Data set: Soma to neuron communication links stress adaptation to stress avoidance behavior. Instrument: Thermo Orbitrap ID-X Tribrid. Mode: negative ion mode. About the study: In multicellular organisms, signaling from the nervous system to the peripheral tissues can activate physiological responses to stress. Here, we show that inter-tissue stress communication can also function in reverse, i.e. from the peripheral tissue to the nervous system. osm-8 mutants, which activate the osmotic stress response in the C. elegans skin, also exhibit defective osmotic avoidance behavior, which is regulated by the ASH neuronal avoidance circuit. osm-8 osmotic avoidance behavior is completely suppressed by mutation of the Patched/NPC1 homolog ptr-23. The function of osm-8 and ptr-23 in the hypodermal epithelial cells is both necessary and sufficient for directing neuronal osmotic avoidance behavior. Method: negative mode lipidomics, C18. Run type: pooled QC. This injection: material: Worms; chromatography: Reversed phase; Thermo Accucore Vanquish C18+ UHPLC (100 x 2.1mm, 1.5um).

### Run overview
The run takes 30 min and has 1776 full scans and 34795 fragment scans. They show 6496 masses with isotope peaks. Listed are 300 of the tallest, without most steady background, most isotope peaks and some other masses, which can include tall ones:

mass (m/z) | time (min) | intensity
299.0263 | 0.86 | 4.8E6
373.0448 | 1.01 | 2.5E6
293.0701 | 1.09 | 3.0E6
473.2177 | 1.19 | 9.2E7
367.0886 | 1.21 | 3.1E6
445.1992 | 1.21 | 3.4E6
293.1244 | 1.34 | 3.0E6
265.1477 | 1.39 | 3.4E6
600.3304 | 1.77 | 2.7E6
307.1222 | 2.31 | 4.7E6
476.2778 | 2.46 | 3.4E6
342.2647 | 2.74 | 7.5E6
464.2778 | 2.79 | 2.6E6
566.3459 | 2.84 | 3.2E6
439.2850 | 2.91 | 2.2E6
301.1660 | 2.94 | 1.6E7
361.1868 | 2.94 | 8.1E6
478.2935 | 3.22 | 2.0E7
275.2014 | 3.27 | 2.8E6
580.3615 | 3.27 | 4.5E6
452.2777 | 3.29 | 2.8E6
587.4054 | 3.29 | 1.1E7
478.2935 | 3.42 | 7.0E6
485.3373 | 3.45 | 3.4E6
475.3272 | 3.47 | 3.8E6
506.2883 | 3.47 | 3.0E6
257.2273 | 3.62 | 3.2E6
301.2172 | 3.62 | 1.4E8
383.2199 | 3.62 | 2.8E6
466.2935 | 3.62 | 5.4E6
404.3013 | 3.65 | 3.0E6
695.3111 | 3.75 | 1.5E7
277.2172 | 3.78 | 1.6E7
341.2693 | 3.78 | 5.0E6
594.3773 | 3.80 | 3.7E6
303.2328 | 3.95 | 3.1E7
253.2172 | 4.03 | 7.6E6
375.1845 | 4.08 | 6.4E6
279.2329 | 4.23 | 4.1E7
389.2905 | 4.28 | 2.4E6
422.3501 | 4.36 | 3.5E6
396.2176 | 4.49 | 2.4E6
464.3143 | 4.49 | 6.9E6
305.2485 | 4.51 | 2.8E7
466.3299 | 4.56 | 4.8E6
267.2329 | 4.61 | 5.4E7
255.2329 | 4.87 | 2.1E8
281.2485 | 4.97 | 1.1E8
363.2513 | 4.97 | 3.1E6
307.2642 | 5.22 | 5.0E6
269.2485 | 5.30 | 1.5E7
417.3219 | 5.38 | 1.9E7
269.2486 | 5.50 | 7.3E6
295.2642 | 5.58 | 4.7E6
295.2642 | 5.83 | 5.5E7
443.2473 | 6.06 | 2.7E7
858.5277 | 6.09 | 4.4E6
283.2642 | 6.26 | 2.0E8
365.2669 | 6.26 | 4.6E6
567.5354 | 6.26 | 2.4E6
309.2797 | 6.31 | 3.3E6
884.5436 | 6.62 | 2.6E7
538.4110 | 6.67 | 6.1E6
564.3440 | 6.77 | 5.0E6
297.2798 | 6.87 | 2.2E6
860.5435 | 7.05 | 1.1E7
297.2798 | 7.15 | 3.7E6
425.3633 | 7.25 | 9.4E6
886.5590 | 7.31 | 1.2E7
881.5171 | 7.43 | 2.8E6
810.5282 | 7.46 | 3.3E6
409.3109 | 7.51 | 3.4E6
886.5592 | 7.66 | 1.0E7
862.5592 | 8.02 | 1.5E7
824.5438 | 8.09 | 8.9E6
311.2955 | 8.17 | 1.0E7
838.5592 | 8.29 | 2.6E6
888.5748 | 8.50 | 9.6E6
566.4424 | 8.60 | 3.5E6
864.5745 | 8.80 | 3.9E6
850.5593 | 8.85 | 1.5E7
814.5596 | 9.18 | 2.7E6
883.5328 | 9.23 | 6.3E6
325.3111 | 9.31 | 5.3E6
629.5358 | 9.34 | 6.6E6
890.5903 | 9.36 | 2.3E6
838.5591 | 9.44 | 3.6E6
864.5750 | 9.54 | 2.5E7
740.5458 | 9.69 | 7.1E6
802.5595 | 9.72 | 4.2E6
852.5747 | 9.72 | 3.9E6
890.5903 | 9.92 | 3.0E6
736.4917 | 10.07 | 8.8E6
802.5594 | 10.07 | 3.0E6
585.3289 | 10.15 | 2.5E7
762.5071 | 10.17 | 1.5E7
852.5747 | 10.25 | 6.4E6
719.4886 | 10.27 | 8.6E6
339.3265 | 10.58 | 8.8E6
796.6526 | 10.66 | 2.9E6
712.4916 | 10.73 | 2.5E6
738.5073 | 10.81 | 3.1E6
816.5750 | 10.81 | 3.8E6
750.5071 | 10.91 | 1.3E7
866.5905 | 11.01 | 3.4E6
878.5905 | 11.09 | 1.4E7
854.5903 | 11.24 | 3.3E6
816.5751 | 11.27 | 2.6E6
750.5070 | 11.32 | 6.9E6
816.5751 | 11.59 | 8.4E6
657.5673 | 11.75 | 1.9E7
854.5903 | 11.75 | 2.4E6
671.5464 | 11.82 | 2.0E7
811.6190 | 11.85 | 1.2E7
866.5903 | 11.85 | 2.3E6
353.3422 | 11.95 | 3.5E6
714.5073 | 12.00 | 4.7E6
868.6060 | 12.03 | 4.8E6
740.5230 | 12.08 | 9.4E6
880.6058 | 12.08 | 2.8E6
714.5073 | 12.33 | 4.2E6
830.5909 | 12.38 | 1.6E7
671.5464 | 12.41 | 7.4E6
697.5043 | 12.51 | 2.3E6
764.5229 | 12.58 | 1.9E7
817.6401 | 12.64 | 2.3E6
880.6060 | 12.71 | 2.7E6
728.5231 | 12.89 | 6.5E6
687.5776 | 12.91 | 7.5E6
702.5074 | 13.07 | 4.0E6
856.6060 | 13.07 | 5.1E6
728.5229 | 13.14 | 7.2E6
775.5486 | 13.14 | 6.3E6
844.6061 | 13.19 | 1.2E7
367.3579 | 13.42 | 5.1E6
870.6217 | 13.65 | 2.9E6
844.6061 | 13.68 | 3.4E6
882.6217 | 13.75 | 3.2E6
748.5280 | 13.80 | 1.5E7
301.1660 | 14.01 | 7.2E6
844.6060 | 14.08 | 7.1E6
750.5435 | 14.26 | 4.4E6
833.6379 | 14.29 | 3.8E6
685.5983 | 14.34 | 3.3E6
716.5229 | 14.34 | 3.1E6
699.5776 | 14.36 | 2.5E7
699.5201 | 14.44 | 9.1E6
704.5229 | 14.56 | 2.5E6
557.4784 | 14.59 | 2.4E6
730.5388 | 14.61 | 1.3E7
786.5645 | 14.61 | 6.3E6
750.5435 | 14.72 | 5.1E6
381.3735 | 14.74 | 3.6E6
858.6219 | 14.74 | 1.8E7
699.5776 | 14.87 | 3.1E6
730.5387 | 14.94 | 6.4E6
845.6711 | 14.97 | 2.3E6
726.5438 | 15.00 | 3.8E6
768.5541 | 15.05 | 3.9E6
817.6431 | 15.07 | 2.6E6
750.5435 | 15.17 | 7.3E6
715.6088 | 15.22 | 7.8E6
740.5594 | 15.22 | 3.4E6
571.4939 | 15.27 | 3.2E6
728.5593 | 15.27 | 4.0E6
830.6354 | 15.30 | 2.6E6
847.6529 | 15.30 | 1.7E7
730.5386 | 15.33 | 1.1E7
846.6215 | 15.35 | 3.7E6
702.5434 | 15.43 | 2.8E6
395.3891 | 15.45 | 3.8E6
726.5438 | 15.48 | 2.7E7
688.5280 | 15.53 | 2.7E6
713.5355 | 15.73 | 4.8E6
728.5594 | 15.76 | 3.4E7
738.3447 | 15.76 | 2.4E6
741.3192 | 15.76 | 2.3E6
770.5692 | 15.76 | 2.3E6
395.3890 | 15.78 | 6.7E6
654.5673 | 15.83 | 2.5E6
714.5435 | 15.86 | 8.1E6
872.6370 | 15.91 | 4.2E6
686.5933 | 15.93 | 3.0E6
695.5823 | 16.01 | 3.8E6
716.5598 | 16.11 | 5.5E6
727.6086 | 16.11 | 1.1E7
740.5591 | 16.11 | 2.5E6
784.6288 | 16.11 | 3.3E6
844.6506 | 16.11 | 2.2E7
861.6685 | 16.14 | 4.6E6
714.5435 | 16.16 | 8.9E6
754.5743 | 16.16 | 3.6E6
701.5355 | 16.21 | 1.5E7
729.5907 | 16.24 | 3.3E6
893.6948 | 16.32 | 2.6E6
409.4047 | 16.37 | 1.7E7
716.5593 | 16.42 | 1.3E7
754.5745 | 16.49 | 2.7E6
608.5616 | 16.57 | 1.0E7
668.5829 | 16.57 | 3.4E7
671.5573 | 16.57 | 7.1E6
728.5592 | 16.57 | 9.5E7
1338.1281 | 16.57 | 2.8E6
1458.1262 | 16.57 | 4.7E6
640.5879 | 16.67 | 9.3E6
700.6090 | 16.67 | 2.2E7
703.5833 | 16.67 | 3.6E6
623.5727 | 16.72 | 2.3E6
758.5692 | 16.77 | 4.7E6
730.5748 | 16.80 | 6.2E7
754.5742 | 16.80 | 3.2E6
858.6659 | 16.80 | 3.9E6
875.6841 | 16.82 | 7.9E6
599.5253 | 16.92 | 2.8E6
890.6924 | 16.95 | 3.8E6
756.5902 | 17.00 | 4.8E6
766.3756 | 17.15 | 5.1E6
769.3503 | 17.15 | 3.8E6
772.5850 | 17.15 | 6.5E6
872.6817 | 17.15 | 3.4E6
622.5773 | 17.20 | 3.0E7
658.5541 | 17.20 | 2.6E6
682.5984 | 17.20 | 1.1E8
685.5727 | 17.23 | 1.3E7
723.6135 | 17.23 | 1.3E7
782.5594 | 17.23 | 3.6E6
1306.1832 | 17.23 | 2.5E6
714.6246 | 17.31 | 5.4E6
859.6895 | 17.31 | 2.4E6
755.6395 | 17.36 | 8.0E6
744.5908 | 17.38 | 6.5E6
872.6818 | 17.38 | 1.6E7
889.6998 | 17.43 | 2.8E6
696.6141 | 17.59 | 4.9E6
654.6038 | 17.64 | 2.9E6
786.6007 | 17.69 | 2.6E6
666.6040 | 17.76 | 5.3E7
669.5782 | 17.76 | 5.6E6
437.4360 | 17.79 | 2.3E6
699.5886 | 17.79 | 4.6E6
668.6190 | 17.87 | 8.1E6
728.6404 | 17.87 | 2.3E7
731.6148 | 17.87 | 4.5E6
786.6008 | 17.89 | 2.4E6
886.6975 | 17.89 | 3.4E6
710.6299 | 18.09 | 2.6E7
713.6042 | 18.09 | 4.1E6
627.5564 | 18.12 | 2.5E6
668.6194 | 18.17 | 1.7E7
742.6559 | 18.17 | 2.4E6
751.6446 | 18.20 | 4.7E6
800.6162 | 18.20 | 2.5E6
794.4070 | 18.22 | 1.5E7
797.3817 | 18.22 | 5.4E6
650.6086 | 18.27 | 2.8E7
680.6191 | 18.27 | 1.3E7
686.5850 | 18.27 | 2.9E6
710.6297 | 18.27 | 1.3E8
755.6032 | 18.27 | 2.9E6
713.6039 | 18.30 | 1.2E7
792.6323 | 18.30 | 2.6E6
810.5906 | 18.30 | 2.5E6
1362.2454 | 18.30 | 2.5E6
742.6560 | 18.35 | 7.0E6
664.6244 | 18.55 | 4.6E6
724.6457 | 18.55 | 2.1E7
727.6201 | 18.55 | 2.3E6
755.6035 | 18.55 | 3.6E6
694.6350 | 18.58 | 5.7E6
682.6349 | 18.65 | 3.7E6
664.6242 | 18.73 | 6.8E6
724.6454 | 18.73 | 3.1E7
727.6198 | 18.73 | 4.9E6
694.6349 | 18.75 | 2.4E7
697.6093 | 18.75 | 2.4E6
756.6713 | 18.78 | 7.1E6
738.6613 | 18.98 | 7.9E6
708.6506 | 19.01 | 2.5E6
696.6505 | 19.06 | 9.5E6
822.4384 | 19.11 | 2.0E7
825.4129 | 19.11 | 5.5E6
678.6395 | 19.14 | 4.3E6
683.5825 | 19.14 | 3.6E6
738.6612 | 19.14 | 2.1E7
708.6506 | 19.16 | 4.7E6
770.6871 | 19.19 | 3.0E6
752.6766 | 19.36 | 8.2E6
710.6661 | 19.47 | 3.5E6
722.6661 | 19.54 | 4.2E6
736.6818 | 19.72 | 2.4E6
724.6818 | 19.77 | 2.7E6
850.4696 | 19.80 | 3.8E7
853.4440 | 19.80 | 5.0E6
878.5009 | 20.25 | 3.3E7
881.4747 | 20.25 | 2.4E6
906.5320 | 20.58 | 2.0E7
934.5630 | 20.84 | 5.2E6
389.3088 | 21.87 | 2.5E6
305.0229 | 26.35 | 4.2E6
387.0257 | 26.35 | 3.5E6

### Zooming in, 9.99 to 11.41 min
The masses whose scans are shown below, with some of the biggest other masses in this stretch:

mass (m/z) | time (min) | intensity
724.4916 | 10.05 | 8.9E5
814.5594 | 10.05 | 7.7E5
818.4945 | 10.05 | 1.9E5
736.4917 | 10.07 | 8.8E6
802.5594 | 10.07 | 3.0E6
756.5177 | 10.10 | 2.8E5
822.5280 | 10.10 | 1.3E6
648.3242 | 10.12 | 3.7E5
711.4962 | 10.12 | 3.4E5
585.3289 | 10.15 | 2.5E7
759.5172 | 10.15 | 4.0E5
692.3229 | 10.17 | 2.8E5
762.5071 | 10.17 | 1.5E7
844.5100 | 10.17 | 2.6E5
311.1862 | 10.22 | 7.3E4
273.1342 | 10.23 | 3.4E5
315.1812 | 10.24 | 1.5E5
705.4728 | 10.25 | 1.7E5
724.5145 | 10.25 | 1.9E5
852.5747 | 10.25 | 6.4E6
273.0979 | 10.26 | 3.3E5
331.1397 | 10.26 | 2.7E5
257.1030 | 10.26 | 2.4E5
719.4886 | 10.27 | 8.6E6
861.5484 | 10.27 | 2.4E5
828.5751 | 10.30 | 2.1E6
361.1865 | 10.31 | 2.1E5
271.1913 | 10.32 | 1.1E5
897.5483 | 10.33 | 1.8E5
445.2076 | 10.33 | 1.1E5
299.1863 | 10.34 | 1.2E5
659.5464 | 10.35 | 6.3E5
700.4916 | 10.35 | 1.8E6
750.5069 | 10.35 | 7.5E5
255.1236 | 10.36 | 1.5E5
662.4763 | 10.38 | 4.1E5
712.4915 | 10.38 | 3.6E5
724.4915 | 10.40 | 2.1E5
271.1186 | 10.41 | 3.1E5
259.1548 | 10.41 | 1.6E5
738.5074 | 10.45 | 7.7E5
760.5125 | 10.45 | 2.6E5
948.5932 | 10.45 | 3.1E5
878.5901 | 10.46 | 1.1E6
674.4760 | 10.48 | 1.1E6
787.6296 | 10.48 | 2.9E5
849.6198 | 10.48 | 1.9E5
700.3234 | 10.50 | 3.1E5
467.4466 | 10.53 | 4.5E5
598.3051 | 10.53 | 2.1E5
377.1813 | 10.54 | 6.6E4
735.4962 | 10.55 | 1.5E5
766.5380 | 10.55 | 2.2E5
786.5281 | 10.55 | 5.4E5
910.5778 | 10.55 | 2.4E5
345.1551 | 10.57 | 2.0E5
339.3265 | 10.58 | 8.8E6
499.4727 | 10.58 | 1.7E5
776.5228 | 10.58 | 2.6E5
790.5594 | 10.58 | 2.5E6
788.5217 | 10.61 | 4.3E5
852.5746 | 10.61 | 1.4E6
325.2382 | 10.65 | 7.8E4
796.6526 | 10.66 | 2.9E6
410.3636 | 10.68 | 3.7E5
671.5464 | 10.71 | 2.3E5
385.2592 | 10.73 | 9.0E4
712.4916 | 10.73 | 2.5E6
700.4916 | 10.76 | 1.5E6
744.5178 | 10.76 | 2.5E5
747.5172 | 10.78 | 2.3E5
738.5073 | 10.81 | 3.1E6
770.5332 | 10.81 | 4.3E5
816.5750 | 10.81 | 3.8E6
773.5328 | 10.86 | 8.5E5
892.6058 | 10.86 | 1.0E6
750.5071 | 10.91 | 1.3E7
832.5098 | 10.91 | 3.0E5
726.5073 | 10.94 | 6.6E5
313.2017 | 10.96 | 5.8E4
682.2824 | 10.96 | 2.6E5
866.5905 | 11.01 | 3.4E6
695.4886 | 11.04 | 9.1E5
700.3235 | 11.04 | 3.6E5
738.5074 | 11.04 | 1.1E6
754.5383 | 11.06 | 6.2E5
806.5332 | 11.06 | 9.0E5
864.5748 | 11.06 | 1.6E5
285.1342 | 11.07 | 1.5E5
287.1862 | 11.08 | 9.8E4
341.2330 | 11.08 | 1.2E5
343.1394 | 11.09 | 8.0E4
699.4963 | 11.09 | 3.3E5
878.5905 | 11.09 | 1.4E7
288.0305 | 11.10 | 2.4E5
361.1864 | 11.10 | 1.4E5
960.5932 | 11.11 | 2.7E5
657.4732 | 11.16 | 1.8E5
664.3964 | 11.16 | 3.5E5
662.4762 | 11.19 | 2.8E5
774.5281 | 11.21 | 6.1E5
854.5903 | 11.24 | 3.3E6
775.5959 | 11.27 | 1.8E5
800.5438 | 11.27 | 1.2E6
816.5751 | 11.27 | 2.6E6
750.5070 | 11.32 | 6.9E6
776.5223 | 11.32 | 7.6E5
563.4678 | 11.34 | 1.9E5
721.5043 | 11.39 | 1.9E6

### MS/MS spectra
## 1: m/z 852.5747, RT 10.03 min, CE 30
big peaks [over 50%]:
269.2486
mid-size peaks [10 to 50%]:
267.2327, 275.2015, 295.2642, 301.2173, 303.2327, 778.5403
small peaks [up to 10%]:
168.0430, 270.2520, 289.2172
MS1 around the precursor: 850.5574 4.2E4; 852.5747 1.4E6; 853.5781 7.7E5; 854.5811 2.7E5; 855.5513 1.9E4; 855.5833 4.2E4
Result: Lipid: PC 37:5 (C45H80NO8P, [M+CH3COO]-). Only the total of carbons and double bonds is known.
Assigned peaks: 778.5403 C44H77NO8P- (loss of C3H6O2); 303.2327 C20H31O2-; 301.2173 C20H29O2-; 295.2642 C19H35O2-; 289.2172 C19H29O2-; 275.2015 C18H27O2-; 269.2486 C17H33O2-; 267.2327 C17H31O2-; 168.0430 C4H11NO4P-

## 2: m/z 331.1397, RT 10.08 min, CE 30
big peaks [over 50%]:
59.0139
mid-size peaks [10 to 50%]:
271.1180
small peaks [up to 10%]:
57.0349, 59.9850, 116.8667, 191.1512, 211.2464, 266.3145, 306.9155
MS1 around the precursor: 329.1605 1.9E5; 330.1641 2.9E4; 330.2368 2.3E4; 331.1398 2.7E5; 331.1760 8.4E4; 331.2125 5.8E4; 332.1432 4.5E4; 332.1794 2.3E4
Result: Ion formula C15H23O8-; adduct and structure open. Confidence 0.98.
Assigned peaks: 271.1180 C13H19O6- (loss of C2H4O2); 59.0139 C2H3O2-; 57.0349 C3H5O-

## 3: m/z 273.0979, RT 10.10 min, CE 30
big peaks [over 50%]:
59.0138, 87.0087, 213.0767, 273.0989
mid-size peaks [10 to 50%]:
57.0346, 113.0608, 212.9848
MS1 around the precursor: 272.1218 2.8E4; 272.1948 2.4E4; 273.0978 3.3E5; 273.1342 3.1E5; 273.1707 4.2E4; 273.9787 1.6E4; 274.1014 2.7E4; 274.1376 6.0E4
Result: Ion formula C12H17O7-; adduct and structure open. Confidence 0.99.
Assigned peaks: 273.0989 precursor; 213.0767 C10H13O5- (loss of C2H4O2); 113.0608 C6H9O2-; 87.0087 C3H3O3-; 59.0138 C2H3O2-; 57.0346 C3H5O-

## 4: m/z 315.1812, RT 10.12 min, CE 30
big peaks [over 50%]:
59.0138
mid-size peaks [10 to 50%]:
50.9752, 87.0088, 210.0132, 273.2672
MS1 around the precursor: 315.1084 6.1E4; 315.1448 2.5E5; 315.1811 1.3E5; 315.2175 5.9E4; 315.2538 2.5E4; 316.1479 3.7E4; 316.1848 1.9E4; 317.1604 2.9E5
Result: Ion formula C16H27O6-; adduct and structure open. Confidence 0.97.
Assigned peaks: 87.0088 C3H3O3-; 59.0138 C2H3O2-

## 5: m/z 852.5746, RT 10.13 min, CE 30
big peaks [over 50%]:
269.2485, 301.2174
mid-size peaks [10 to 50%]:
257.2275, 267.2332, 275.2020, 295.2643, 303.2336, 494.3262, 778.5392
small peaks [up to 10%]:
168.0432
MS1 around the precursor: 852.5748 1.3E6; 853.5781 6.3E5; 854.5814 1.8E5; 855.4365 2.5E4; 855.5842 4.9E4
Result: Fragments are those of a phosphatidylcholine. Mass fits PC 17:0_20:5, C45H80NO8P, as [M+CH3COO]-. Chain lengths come from the fragments; sn-positions and double-bond positions are open.
Assigned peaks: 778.5392 C44H77NO8P- (loss of C3H6O2); 494.3262 C24H49NO7P-; 303.2336 C20H31O2-; 301.2174 C20H29O2-; 295.2643 C19H35O2-; 275.2020 C18H27O2-; 269.2485 C17H33O2-; 267.2332 C17H31O2-; 257.2275 C19H29-; 168.0432 C4H11NO4P-

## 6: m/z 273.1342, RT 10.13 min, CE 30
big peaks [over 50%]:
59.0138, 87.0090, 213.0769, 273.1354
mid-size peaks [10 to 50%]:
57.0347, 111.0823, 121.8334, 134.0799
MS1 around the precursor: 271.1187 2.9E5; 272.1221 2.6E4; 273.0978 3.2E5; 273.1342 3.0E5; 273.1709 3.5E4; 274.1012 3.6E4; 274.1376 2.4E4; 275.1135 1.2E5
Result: Ion formula C13H21O6-; adduct and structure open. Confidence 1.00.
Assigned peaks: 273.1354 precursor; 213.0769 C10H13O5- (loss of C3H8O); 111.0823 C7H11O-; 87.0090 C3H3O3-; 59.0138 C2H3O2-; 57.0347 C3H5O-

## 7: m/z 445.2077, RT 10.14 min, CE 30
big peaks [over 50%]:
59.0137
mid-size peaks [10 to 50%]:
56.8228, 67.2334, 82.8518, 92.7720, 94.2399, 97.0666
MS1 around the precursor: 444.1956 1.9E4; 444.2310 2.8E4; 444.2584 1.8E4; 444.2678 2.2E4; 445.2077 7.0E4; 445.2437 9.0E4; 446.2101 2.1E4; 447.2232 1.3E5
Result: Best ion formula, uncertain: C21H33O10-. A better scan would help confirm this. Confidence 0.86. The spectrum may be mixed.
Assigned peaks: 97.0666 C6H9O-; 59.0137 C2H3O2-

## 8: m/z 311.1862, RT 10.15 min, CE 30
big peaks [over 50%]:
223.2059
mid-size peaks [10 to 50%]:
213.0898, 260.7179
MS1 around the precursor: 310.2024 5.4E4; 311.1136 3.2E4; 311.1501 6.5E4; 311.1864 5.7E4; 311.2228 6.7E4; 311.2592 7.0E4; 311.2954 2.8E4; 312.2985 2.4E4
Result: Ion formula C17H27O5-; adduct and structure open. Confidence 0.91.
Assigned peaks: 223.2059 C15H27O- (loss of C2O4)

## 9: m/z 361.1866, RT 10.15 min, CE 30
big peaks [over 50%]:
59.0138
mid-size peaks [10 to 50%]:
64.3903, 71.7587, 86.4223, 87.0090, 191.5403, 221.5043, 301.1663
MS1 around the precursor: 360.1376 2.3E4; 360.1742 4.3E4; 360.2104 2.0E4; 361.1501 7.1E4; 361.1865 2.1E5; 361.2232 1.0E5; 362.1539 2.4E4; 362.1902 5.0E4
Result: Ion formula C17H29O8-; adduct and structure open. Confidence 0.97.
Assigned peaks: 301.1663 C15H25O6- (loss of C2H4O2); 87.0090 C3H3O3-; 59.0138 C2H3O2-

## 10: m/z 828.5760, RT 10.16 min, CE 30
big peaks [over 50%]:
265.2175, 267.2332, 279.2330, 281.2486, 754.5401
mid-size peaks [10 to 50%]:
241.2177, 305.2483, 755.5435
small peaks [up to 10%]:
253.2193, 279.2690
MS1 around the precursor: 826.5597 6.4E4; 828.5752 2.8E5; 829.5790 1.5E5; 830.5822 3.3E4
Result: phosphatidylcholine; PC 35:3; C43H80NO8P; [M+CH3COO]-.
Assigned peaks: 754.5401 C42H77NO8P- (loss of C3H6O2); 305.2483 C20H33O2-; 281.2486 C18H33O2-; 279.2690 C19H35O-; 279.2330 C18H31O2-; 267.2332 C17H31O2-; 265.2175 C17H29O2-; 241.2177 C15H29O2-

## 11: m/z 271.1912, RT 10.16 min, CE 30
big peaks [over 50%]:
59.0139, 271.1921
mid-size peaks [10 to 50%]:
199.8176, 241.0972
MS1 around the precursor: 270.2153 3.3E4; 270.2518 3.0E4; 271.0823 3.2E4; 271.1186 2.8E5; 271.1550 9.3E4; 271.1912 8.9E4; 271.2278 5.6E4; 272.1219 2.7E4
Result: Ion formula C15H27O4-; adduct and structure open. Confidence 0.92.
Assigned peaks: 271.1921 precursor; 59.0139 C2H3O2-

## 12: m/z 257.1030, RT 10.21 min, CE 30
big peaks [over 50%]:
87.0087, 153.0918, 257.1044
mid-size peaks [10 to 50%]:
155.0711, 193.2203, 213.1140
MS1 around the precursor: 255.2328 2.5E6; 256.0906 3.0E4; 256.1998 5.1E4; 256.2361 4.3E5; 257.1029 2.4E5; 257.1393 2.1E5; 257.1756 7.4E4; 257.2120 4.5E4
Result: Ion formula C12H17O6-; adduct and structure open. Confidence 0.97.
Assigned peaks: 257.1044 precursor; 213.1140 C11H17O4- (loss of CO2); 155.0711 C8H11O3-; 153.0918 C9H13O2-; 87.0087 C3H3O3-

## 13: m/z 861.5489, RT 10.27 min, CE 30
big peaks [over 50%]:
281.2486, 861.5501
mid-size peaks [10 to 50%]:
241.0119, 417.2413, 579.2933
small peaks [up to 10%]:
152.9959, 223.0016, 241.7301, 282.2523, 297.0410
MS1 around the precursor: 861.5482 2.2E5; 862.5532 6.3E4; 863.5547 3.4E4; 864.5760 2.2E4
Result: [M-H]- of PI 18:1_18:1, C45H83O13P (rule-based lipid annotation).
Assigned peaks: 861.5501 precursor; 579.2933 C27H48O11P-; 417.2413 C21H38O6P-; 297.0410 C16H9O6-; 281.2486 C18H33O2-; 241.0119 C6H10O8P-; 223.0016 C6H8O7P-; 152.9959 C3H6O5P-

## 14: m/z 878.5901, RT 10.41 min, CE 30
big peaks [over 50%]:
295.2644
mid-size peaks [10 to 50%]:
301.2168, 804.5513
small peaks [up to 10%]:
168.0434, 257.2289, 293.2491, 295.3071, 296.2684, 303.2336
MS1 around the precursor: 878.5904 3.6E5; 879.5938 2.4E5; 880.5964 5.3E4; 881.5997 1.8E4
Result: Fragments are those of a phosphatidylcholine. Mass fits PC 19:1_20:5, C47H82NO8P, as [M+CH3COO]-.
Assigned peaks: 303.2336 C20H31O2-; 301.2168 C20H29O2-; 295.2644 C19H35O2-; 293.2491 C19H33O2-; 168.0434 C4H11NO4P-

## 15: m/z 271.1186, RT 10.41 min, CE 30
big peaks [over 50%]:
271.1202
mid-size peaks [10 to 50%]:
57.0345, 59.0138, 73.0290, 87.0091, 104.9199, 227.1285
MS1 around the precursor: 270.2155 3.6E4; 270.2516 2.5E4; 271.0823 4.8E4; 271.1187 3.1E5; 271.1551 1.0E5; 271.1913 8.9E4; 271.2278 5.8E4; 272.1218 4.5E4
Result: Ion formula C13H19O6-; adduct and structure open. Confidence 0.99.
Assigned peaks: 271.1202 precursor; 227.1285 C12H19O4- (loss of CO2); 87.0091 C3H3O3-; 73.0290 C3H5O2-; 59.0138 C2H3O2-; 57.0345 C3H5O-

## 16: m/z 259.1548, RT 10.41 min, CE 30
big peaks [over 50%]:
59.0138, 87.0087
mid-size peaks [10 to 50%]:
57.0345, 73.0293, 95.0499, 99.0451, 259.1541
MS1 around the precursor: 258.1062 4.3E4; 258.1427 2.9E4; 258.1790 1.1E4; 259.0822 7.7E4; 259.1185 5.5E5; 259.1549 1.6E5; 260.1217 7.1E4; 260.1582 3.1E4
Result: Ion formula C13H23O5-; adduct and structure open. Confidence 1.00.
Assigned peaks: 259.1541 precursor; 99.0451 C5H7O2-; 95.0499 C6H7O-; 87.0087 C3H3O3-; 73.0293 C3H5O2-; 59.0138 C2H3O2-; 57.0345 C3H5O-

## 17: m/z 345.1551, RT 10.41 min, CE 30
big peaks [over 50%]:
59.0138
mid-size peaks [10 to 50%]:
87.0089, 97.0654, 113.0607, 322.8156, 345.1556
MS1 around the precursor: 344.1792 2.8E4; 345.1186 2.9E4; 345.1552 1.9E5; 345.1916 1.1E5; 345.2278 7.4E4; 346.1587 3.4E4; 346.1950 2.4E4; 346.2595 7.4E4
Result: Ion formula C16H25O8-; adduct and structure open. Confidence 0.98.
Assigned peaks: 345.1556 precursor; 113.0607 C6H9O2-; 97.0654 C6H9O-; 87.0089 C3H3O3-; 59.0138 C2H3O2-

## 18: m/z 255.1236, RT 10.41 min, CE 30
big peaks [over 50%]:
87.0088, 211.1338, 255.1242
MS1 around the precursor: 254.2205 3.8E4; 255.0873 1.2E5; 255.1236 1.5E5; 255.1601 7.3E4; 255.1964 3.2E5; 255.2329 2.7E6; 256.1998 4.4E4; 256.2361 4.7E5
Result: Ion formula C13H19O5-; adduct and structure open. Confidence 0.99.
Assigned peaks: 255.1242 precursor; 211.1338 C12H19O3- (loss of CO2); 87.0088 C3H3O3-

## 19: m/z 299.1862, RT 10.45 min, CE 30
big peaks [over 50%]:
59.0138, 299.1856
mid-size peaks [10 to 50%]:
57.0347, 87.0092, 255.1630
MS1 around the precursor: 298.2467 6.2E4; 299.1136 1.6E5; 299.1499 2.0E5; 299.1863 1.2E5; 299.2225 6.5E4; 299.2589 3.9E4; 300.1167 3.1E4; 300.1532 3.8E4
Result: Ion formula C16H27O5-; adduct and structure open. Confidence 0.91.
Assigned peaks: 299.1856 precursor; 87.0092 C3H3O3-; 59.0138 C2H3O2-; 57.0347 C3H5O-

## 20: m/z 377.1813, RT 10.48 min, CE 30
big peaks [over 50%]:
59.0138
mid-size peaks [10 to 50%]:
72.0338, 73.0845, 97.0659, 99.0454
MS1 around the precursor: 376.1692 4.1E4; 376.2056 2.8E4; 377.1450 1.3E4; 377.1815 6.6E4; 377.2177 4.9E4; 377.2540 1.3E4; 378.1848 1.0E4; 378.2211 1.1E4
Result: Ion formula C17H29O9-; adduct and structure open. Confidence 0.91.
Assigned peaks: 99.0454 C5H7O2-; 97.0659 C6H9O-; 59.0138 C2H3O2-

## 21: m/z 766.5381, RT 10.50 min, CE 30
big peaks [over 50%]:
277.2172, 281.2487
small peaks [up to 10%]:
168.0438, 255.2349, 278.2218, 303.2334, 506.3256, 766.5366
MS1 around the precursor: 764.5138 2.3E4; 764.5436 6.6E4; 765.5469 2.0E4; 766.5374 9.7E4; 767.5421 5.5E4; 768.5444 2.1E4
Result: Ion C43H77NO8P-, likely [M-H]- of C43H78NO8P; structure open. Confidence 0.99.
Assigned peaks: 766.5366 precursor; 506.3256 C25H49NO7P-; 303.2334 C20H31O2-; 281.2487 C18H33O2-; 277.2172 C18H29O2-; 168.0438 C4H11NO4P-
Ranked candidates for C43H78NO8P [M-H]-: CCC=CCC=CCC=CCCCCCCCC(=O)OCC(COP(=O)(O)OCCN(C)C)OC(=O)CCCCCCCCCC=CCCCCCC, p=0.18; none of these, p=0.82

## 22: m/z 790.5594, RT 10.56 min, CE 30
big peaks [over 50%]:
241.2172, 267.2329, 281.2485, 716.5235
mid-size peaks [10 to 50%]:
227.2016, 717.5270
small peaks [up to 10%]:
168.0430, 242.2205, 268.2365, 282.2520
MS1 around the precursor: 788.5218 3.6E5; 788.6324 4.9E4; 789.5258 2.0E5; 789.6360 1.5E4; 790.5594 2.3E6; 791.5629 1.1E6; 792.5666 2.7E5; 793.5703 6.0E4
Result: Level 3: PC 32:1 | C40H78NO8P | [M+CH3COO]-.
Assigned peaks: 716.5235 C39H75NO8P- (loss of C3H6O2); 281.2485 C18H33O2-; 267.2329 C17H31O2-; 241.2172 C15H29O2-; 227.2016 C14H27O2-; 168.0430 C4H11NO4P-

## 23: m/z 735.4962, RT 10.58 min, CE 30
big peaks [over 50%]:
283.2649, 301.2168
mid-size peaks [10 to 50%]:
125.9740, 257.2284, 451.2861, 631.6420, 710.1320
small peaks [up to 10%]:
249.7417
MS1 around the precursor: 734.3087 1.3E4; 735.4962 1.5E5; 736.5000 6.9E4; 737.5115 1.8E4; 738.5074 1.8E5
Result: Ion C42H72O8P-, likely [M-H]- of C42H73O8P; structure open. Confidence 0.98. Likely class: Glycerophospholipids.
Assigned peaks: 301.2168 C20H29O2-; 283.2649 C18H35O2-; 257.2284 C19H29-
Ranked candidates for C42H73O8P [M-H]-: CCC=CCC=CCC=CCC=CCC=CCCCC(=O)OC(COC(=O)CCCCCCCCCCCCCCCCC)COP(=O)(O)OC, p=0.26; none of these, p=0.74

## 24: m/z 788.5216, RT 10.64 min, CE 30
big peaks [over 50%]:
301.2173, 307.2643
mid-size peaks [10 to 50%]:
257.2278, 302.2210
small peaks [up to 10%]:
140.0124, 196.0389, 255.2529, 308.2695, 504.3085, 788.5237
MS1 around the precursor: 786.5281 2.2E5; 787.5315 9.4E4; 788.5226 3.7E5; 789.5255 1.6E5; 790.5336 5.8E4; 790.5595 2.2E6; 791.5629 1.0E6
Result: PE 20:2_20:5, C45H76NO8P, [M-H]-; phosphatidylethanolamine by its class-specific fragments. Chain lengths come from the fragments; sn-positions and double-bond positions are open.
Assigned peaks: 788.5237 precursor; 504.3085 C25H47NO7P-; 307.2643 C20H35O2-; 301.2173 C20H29O2-; 257.2278 C19H29-; 196.0389 C5H11NO5P-; 140.0124 C2H7NO4P-

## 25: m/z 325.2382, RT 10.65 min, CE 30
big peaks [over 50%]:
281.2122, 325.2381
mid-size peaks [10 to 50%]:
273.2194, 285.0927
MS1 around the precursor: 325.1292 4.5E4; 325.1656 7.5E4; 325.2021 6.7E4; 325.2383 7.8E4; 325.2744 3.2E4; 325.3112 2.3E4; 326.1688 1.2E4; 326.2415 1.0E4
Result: Ion formula C19H33O4-; adduct and structure open. Confidence 0.91.
Assigned peaks: 325.2381 precursor; 281.2122 C17H29O3- (loss of C2H4O)

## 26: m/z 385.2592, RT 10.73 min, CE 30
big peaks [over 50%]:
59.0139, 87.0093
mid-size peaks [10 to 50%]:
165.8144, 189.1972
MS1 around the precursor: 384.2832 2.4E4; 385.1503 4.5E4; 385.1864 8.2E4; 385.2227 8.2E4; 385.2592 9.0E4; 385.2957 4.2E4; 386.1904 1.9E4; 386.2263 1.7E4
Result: Ion formula C21H37O6-; adduct and structure open. Confidence 0.94.
Assigned peaks: 87.0093 C3H3O3-; 59.0139 C2H3O2-

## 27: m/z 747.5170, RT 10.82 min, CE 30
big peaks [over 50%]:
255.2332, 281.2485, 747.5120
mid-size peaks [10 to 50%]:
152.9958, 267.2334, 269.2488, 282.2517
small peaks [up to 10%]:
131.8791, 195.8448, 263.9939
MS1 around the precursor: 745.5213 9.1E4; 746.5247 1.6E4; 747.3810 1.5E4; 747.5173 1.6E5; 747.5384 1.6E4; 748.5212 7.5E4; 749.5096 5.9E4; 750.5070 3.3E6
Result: Lipid: PG 34:1 (C40H77O10P, [M-H]-). Sum composition; the individual chains are not resolved.
Assigned peaks: 747.5120 precursor; 281.2485 C18H33O2-; 269.2488 C17H33O2-; 267.2334 C17H31O2-; 255.2332 C16H31O2-; 152.9958 C3H6O5P-

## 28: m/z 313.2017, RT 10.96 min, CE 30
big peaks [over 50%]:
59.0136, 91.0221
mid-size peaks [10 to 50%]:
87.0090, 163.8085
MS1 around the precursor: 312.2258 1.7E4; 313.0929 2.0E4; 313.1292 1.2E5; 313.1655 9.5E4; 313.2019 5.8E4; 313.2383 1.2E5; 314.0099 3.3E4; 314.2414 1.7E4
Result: Best ion formula, uncertain: C17H29O5-. Confidence 0.55. The spectrum may be mixed.
Assigned peaks: 87.0090 C3H3O3-; 59.0136 C2H3O2-

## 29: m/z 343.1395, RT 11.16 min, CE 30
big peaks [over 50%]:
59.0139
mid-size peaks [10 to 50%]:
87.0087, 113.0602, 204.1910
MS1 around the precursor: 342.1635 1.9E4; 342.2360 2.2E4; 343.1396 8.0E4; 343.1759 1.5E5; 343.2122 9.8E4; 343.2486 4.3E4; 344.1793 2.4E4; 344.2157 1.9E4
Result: Ion formula C16H23O8-; adduct and structure open. Confidence 0.97.
Assigned peaks: 113.0602 C6H9O2-; 87.0087 C3H3O3-; 59.0139 C2H3O2-

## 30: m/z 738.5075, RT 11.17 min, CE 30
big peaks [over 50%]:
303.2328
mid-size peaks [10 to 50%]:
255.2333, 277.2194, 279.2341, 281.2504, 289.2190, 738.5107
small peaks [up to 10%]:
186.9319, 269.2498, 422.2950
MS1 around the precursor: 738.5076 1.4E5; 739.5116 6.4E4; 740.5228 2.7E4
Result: Ion C41H73NO8P-, likely [M-H]- of C41H74NO8P; structure open. Confidence 0.98.
Assigned peaks: 738.5107 precursor; 303.2328 C20H31O2-; 255.2333 C16H31O2-

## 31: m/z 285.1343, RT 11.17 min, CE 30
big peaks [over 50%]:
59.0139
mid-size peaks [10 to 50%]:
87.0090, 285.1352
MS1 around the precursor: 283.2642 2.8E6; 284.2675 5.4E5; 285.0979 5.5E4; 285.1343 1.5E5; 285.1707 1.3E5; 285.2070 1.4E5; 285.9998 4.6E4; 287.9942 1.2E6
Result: Ion formula C14H21O6-; adduct and structure open. Confidence 0.98.
Assigned peaks: 285.1352 precursor; 87.0090 C3H3O3-; 59.0139 C2H3O2-

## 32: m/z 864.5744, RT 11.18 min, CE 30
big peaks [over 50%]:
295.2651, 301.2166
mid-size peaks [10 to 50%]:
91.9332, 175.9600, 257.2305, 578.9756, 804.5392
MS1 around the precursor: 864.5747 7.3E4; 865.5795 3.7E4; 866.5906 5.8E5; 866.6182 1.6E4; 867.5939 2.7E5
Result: Ion C48H83NO10P-, likely [M+HCOO]- of C47H82NO8P; structure open. Confidence 0.92. Likely class: Glycerophospholipids.
Assigned peaks: 301.2166 C20H29O2-; 295.2651 C19H35O2-

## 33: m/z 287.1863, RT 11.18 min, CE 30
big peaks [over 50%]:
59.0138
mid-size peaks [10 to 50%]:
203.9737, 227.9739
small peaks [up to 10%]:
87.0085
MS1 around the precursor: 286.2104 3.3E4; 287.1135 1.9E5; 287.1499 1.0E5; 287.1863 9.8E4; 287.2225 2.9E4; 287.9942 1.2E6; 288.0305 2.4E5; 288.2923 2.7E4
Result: Ion formula C15H27O5-; adduct and structure open. Another ion of the same compound would help confirm this. Confidence 0.93.
Assigned peaks: 87.0085 C3H3O3-; 59.0138 C2H3O2-

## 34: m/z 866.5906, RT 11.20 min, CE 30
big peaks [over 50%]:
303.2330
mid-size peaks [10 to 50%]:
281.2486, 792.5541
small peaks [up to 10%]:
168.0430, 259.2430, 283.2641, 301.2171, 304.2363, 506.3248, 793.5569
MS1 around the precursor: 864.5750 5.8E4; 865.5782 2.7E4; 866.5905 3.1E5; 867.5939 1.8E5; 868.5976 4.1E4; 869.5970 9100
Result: PC 18:1_20:4, C46H82NO8P, [M+CH3COO]-; phosphatidylcholine by its class-specific fragments. Chain lengths come from the fragments; sn-positions and double-bond positions are open.
Assigned peaks: 792.5541 C45H79NO8P- (loss of C3H6O2); 506.3248 C25H49NO7P-; 303.2330 C20H31O2-; 301.2171 C20H29O2-; 283.2641 C18H35O2-; 281.2486 C18H33O2-; 259.2430 C19H31-; 168.0430 C4H11NO4P-

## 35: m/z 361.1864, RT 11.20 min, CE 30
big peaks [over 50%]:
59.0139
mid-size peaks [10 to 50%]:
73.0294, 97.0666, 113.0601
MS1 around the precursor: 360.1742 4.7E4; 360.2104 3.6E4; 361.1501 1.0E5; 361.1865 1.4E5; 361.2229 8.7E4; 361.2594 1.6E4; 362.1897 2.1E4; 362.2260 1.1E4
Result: Ion formula C17H29O8-; adduct and structure open. Confidence 1.00.
Assigned peaks: 113.0601 C6H9O2-; 97.0666 C6H9O-; 73.0294 C3H5O2-; 59.0139 C2H3O2-

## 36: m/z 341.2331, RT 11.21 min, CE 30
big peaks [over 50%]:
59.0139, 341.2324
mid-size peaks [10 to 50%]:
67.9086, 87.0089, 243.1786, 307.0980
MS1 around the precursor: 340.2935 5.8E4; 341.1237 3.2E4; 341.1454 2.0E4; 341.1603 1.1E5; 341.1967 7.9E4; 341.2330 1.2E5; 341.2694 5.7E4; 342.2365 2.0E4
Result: Ion formula C19H33O5-; adduct and structure open. Confidence 0.93.
Assigned peaks: 341.2324 precursor; 87.0089 C3H3O3-; 59.0139 C2H3O2-

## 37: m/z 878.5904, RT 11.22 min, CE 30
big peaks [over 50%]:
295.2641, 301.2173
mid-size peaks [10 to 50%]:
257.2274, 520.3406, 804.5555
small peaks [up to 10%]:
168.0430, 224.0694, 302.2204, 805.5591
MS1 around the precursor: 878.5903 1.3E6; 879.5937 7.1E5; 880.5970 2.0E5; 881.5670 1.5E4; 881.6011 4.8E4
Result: The fragments point to phosphatidylcholine: PC 19:1_20:5, C47H82NO8P, [M+CH3COO]-.
Assigned peaks: 804.5555 C46H79NO8P- (loss of C3H6O2); 520.3406 C26H51NO7P-; 301.2173 C20H29O2-; 295.2641 C19H35O2-; 257.2274 C19H29-; 224.0694 C7H15NO5P-; 168.0430 C4H11NO4P-

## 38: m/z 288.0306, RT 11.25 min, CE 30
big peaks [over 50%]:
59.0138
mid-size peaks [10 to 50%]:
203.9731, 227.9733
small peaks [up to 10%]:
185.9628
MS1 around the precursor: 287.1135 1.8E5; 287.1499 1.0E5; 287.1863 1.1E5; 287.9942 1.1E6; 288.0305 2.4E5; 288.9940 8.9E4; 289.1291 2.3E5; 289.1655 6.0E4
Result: Candidate ion formulas, none certain: C11H12Cl2N3O2-, score 0.65. The first would be C11H13Cl2N3O2 as [M-H]-. Assuming C11H12Cl2N3O2-: fragment formulas: 227.9733 C8H4Cl2N3O-, 203.9731 C6H4Cl2N3O-, 185.9628 C6H2Cl2N3-, 59.0138 C2H3O2-. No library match. The spectrum may be mixed.

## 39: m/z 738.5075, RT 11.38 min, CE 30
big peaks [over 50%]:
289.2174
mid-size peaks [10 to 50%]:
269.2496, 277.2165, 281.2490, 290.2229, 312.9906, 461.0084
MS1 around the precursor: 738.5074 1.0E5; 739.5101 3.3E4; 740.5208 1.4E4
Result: Ion C41H73NO8P-, likely [M-H]- of C41H74NO8P; structure open. Confidence 0.93.
Assigned peaks: 289.2174 C19H29O2-; 281.2490 C18H33O2-; 277.2165 C18H29O2-; 269.2496 C17H33O2-

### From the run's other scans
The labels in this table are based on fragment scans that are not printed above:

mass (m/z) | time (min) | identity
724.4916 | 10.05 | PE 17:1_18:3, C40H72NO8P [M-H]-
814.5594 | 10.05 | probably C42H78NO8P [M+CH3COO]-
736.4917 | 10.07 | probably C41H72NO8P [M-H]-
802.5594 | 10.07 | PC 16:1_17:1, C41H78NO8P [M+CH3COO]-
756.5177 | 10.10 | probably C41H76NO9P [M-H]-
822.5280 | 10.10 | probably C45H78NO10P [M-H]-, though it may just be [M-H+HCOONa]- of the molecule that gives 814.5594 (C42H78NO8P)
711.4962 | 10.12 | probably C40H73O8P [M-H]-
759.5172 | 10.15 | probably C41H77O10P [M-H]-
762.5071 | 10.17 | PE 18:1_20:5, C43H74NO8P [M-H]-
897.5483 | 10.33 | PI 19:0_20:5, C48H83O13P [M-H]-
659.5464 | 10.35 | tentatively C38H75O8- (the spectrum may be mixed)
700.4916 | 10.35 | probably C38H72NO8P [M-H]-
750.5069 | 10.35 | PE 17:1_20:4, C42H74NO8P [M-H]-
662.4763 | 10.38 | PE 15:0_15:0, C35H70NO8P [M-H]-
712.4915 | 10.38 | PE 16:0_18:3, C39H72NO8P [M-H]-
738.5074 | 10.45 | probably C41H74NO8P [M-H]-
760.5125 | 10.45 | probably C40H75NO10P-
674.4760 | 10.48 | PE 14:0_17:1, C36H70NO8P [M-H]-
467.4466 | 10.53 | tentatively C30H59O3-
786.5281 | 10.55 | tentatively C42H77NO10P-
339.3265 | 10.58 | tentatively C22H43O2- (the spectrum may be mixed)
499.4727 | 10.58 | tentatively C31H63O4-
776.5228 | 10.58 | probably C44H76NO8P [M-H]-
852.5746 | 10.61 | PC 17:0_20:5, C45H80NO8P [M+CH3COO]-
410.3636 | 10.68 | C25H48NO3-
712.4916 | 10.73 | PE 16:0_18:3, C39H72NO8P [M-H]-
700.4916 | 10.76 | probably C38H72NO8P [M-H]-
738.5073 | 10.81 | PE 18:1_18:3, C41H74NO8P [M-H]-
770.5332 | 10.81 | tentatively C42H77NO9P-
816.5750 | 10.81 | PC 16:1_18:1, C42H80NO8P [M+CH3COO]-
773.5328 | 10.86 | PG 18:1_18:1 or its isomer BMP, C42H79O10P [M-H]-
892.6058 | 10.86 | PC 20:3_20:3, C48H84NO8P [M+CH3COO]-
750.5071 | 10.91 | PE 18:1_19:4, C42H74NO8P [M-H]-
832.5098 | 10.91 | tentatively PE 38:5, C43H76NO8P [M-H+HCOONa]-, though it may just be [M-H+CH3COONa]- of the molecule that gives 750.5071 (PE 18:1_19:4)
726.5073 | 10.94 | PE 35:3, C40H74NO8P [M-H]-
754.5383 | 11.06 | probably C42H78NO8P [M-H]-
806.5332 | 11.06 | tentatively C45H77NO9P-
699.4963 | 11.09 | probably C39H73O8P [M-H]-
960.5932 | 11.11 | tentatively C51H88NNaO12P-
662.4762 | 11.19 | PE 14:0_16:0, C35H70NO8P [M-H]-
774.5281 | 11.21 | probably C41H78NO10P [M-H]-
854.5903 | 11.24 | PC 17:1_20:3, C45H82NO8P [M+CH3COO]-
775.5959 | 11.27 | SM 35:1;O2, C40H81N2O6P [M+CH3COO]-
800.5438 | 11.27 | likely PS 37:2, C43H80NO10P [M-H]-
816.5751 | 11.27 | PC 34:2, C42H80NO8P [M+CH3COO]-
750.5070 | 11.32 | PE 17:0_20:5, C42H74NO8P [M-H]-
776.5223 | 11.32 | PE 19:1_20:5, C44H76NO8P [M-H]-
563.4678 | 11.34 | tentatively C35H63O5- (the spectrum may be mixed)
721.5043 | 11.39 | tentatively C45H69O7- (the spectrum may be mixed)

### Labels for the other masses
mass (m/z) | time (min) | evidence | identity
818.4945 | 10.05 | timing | probably [M-H+CH3COONa]- of the molecule that gives 736.4917 (C41H72NO8P)
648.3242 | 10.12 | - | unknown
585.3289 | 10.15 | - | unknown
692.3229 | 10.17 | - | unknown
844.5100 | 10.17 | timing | probably [M-H+CH3COONa]- of the molecule that gives 762.5071 (PE 18:1_20:5)
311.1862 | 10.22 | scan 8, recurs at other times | C17H27O5- (perhaps background, or a peak's tail)
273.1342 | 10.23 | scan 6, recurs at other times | C13H21O6- (perhaps background, or a peak's tail)
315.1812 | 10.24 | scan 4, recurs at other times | C16H27O6- (perhaps background, or a peak's tail)
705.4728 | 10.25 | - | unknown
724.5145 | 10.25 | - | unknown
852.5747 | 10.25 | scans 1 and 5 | PC 37:5, C45H80NO8P [M+CH3COO]-
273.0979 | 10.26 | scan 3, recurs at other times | C12H17O7- (perhaps background, or a peak's tail)
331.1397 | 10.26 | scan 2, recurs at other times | C15H23O8- (perhaps background, or a peak's tail)
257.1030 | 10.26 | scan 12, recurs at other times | C12H17O6- (perhaps background, or a peak's tail)
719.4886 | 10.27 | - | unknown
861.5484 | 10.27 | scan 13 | PI 18:1_18:1, C45H83O13P [M-H]-
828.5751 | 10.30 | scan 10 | PC 35:3, C43H80NO8P [M+CH3COO]-
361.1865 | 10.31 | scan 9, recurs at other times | C17H29O8- (perhaps background, or a peak's tail)
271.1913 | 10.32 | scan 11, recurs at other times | C15H27O4- (perhaps background, or a peak's tail)
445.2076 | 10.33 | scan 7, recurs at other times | tentatively C21H33O10- (the spectrum may be mixed) (perhaps background, or a peak's tail)
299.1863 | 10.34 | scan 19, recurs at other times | C16H27O5- (perhaps background, or a peak's tail)
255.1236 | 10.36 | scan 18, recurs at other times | C13H19O5- (perhaps background, or a peak's tail)
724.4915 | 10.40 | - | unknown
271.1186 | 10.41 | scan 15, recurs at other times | C13H19O6- (perhaps background, or a peak's tail)
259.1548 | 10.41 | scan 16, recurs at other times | C13H23O5- (perhaps background, or a peak's tail)
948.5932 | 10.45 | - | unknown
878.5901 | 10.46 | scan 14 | PC 19:1_20:5, C47H82NO8P [M+CH3COO]-
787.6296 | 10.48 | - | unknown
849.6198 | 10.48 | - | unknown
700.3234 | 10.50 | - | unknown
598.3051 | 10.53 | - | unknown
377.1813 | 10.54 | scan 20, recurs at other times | C17H29O9- (perhaps background, or a peak's tail)
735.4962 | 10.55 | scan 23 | probably C42H73O8P [M-H]-
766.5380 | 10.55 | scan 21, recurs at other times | probably C43H78NO8P [M-H]- (perhaps background, or a peak's tail)
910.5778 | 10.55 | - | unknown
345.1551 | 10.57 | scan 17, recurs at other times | C16H25O8- (perhaps background, or a peak's tail)
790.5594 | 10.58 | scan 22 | PC 32:1, C40H78NO8P [M+CH3COO]-
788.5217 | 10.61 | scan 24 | PE 20:2_20:5, C45H76NO8P [M-H]-
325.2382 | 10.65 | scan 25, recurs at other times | C19H33O4- (perhaps background, or a peak's tail)
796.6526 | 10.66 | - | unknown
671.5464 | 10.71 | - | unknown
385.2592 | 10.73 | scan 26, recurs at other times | C21H37O6- (perhaps background, or a peak's tail)
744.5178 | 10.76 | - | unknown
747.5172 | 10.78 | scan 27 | PG 34:1 or its isomer BMP, C40H77O10P [M-H]-
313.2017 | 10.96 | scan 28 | tentatively C17H29O5- (the spectrum may be mixed)
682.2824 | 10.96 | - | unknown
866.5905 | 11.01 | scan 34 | PC 18:1_20:4, C46H82NO8P [M+CH3COO]-
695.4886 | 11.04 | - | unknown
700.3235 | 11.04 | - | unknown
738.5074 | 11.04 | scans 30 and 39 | probably C41H74NO8P [M-H]-
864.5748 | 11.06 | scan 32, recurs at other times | probably C47H82NO8P [M+HCOO]- (perhaps background, or a peak's tail)
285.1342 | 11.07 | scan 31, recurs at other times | C14H21O6- (perhaps background, or a peak's tail)
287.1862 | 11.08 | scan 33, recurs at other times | probably C15H27O5- (perhaps background, or a peak's tail)
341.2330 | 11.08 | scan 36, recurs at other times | C19H33O5- (perhaps background, or a peak's tail)
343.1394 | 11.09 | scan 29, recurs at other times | C16H23O8- (perhaps background, or a peak's tail)
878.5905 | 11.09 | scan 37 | PC 19:1_20:5, C47H82NO8P [M+CH3COO]-
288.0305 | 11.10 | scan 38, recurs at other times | unknown (perhaps background, or a peak's tail)
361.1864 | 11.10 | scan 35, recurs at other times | C17H29O8- (perhaps background, or a peak's tail)
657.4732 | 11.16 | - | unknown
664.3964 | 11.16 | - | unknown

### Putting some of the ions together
- At 10.07 min, 2 masses probably come from one molecule, C41H72NO8P: 736.4917 [M-H]- and 818.4945 [M-H+CH3COONa]-.
- At 10.17 min, 2 masses probably come from one molecule, PE 18:1_20:5 (C43H74NO8P): 762.5071 [M-H]- and 844.5100 [M-H+CH3COONa]-.